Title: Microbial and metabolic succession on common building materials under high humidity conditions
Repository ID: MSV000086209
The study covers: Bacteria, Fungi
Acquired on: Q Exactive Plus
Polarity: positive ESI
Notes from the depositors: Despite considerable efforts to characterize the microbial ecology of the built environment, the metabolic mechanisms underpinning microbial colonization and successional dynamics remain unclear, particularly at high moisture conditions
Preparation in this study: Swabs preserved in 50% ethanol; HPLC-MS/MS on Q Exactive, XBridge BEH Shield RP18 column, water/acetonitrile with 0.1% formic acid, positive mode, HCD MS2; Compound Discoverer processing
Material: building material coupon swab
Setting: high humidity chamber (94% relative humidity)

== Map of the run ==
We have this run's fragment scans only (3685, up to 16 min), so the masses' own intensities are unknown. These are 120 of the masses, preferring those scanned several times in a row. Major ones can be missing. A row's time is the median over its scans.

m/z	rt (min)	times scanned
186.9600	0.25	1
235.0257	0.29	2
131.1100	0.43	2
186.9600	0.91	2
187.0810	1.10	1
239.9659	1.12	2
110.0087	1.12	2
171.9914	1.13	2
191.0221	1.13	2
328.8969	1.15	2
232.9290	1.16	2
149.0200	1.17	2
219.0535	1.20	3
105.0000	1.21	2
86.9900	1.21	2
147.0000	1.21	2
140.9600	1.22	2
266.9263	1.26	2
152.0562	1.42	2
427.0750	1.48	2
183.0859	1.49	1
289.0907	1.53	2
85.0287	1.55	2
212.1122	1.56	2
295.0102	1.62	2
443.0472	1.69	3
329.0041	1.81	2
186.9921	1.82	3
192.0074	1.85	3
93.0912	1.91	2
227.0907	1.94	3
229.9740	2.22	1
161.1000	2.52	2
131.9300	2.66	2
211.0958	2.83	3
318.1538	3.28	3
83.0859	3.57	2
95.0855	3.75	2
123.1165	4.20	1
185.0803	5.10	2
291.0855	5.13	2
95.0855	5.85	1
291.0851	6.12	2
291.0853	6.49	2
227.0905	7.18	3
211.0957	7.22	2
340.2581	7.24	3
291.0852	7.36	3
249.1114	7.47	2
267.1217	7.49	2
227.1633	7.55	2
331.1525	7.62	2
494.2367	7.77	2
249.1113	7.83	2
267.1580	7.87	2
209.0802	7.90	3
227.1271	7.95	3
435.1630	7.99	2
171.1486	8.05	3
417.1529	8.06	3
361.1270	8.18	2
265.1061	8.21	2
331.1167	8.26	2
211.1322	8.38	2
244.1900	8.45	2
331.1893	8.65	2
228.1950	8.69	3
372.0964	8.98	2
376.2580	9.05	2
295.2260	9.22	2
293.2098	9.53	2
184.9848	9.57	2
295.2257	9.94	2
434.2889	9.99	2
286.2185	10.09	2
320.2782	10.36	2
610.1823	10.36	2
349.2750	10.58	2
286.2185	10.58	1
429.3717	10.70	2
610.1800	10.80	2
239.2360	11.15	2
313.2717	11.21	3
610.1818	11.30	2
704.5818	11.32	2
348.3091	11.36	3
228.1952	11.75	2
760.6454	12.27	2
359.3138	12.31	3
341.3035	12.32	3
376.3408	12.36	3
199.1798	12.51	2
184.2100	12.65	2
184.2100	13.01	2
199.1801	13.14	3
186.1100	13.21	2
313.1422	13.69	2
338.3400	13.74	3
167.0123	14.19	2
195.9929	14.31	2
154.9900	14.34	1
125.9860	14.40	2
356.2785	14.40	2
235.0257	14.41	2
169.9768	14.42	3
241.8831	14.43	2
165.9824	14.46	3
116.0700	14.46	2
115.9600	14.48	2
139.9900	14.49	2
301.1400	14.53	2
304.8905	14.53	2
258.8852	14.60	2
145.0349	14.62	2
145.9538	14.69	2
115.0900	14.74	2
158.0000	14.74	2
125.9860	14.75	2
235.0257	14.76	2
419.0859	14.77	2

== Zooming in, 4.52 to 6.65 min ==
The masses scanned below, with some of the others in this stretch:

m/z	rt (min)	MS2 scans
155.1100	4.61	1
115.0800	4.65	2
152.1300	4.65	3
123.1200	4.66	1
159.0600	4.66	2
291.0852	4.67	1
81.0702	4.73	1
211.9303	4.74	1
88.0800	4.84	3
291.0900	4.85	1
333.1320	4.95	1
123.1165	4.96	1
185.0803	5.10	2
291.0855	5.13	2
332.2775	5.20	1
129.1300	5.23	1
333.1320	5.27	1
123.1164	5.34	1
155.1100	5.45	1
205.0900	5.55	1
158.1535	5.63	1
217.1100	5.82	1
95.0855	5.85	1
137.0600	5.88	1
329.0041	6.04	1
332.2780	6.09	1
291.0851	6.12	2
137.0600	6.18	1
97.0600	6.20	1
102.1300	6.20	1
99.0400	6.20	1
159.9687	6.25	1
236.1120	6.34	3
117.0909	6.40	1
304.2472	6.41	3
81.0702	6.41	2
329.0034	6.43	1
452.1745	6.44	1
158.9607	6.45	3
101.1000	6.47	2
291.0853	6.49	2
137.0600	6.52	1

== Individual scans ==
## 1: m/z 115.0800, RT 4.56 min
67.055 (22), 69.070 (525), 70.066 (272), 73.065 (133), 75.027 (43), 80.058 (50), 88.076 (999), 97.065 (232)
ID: Unknown.

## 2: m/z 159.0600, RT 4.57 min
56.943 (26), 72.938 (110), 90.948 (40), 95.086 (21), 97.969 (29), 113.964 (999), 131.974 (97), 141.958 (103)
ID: Reads as inorganic or metal-containing ion.

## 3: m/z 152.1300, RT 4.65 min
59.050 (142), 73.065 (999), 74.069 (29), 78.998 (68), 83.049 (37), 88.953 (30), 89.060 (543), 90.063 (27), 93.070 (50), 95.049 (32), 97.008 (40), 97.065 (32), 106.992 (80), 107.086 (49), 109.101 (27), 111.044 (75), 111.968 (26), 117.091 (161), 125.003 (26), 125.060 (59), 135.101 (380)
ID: By mass alone: 93.070 C7H9+.

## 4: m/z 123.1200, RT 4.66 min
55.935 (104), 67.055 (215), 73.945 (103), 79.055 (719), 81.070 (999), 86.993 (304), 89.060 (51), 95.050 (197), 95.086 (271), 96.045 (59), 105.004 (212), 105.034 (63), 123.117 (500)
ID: Unknown.

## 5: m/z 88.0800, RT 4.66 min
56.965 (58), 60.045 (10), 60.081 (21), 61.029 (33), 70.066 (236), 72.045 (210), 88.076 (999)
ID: No confident match or formula.

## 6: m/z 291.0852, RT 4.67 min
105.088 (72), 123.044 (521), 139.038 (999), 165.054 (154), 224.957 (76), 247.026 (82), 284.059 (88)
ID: [M+H]+ of C15H14O6, probably epicatechin, Oc1cc(O)c2c(c1)OC(c1ccc(O)c(O)c1)C(O)C2.
Chance of each structure for C15H14O6 [M+H]+: epicatechin, Oc1cc(O)c2c(c1)OC(c1ccc(O)c(O)c1)C(O)C2, p=80% | not listed, p=20%
Peaks: 123.044 = C7H7O2+ | 139.038 = C7H7O3+ | 165.054 = C9H9O3+

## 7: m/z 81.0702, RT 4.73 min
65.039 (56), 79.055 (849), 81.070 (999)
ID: Composition C6H9+; not identified further. A better scan would help confirm this.

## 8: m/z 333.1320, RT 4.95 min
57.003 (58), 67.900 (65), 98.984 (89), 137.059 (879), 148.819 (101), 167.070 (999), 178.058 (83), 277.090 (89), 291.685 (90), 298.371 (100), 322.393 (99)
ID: Tentative composition C18H21O6+.
Peaks: 137.059 = C8H9O2+ | 167.070 = C9H11O3+

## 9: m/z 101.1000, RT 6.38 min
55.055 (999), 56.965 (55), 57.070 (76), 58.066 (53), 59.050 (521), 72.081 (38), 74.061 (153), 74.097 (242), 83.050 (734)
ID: Not annotated.

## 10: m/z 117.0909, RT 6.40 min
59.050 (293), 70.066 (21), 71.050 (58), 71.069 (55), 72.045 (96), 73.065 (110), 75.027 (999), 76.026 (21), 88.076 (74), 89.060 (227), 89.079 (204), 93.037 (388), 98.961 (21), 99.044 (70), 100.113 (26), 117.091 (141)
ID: Likely formula C6H12O2 ([M+H]+, ion C6H13O2+). Some main peaks are unassigned, so the spectrum may be mixed.

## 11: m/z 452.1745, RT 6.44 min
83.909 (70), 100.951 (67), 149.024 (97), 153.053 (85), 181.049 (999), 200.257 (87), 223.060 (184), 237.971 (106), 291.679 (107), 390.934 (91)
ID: Likely formula C18H26O12 ([M+NH4]+, ion C18H30NO12+). A better scan would help confirm this.
Chance of each structure for C18H26O12 [M+NH4]+: COC(=O)CC1C(C(=O)OC)=COC(OC2OC(CO)C(O)C(O)C2O)C1=CCO, p=29% | not listed, p=71%
Peaks: 149.024 = C8H5O3+ | 181.049 = C9H9O4+ | 223.060 = C11H11O5+

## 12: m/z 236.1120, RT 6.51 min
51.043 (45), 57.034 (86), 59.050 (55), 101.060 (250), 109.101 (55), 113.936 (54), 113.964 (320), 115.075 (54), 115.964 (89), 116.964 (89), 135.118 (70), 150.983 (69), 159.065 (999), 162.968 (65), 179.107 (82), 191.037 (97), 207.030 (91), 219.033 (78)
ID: [M+NH4]+ of C9H14O6; best candidate, uncertain: triacetin, CC(=O)OCC(COC(C)=O)OC(C)=O.
Chance of each structure for C9H14O6 [M+NH4]+: triacetin, CC(=O)OCC(COC(C)=O)OC(C)=O, p=56% | 1,1-diacetyloxypropan-2-yl acetate, CC(=O)OC(C)C(OC(C)=O)OC(C)=O, p=8% | not listed, p=36%
Peaks: 57.034 = C3H5O+ | 59.050 = C3H7O+ | 101.060 = C5H9O2+ | 109.101 = C8H13+ | 115.075 = C6H11O2+ | 159.065 = C7H11O4+ loss of C2H7NO2

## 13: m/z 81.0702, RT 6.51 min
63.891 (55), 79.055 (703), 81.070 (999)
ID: Tentative composition C6H9+. May be an in-source fragment.

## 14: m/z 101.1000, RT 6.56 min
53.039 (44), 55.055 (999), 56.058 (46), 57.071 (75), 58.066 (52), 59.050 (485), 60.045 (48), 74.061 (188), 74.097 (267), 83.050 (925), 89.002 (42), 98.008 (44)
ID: Unassigned.

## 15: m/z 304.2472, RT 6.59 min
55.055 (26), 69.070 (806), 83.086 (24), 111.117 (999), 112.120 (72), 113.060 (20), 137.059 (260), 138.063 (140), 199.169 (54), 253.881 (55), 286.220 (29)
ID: [M+NH4]+ of C16H30O4, probably 2,2,4-Trimethyl-1,3-pentadienol diisobutyrate, CC(C)C(=O)OCC(C)(C)C(OC(=O)C(C)C)C(C)C.
Chance of each structure for C16H30O4 [M+NH4]+: 2,2,4-Trimethyl-1,3-pentadienol diisobutyrate, CC(C)C(=O)OCC(C)(C)C(OC(=O)C(C)C)C(C)C, p=89% | not listed, p=11%
Peaks: 69.070 = C5H9+ | 111.117 = C8H15+ | 137.059 = C8H9O2+ | 199.169 = C12H23O2+

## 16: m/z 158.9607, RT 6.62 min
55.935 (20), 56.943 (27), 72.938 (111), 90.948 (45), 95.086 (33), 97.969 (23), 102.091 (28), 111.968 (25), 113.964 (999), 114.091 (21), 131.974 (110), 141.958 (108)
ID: Reads as inorganic or metal-containing ion.

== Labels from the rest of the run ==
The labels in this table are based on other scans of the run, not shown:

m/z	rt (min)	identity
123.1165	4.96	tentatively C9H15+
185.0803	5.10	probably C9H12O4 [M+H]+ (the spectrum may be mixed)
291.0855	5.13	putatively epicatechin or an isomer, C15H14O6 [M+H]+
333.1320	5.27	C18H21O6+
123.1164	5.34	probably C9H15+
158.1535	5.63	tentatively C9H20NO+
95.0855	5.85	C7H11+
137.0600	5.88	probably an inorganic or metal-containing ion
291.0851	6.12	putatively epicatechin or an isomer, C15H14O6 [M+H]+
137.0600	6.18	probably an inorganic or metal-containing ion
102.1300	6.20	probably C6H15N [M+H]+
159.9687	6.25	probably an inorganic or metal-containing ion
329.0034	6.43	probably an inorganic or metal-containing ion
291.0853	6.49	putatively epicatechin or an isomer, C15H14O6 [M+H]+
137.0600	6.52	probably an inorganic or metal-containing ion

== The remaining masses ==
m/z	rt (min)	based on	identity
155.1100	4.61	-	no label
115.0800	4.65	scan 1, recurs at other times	no label (perhaps background, or a peak's tail)
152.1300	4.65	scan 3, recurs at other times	no label (perhaps background, or a peak's tail)
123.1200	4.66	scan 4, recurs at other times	no label (perhaps background, or a peak's tail)
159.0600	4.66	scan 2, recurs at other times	probably an inorganic or metal-containing ion (perhaps background, or a peak's tail)
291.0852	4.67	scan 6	likely epicatechin, C15H14O6 [M+H]+
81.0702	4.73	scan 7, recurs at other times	probably C6H9+ (perhaps background, or a peak's tail)
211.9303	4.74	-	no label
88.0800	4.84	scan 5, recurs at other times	no label (perhaps background, or a peak's tail)
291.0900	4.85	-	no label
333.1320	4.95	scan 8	tentatively C18H21O6+
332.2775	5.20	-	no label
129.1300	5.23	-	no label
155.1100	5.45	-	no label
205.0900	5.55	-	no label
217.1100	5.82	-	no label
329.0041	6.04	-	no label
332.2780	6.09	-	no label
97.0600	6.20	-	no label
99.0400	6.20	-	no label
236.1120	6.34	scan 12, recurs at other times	tentatively triacetin, C9H14O6 [M+NH4]+ (perhaps background, or a peak's tail)
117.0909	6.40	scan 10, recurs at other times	probably C6H12O2 [M+H]+ (the spectrum may be mixed) (perhaps background, or a peak's tail)
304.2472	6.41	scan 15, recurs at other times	likely 2,2,4-Trimethyl-1,3-pentadienol diisobutyrate, C16H30O4 [M+NH4]+, usually a lab contaminant (perhaps background, or a peak's tail)
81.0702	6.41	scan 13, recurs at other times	tentatively C6H9+ (perhaps background, or a peak's tail)
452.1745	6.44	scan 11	probably C18H26O12 [M+NH4]+
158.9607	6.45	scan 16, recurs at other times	probably an inorganic or metal-containing ion (perhaps background, or a peak's tail)
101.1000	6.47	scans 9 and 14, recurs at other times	no label (perhaps background, or a peak's tail)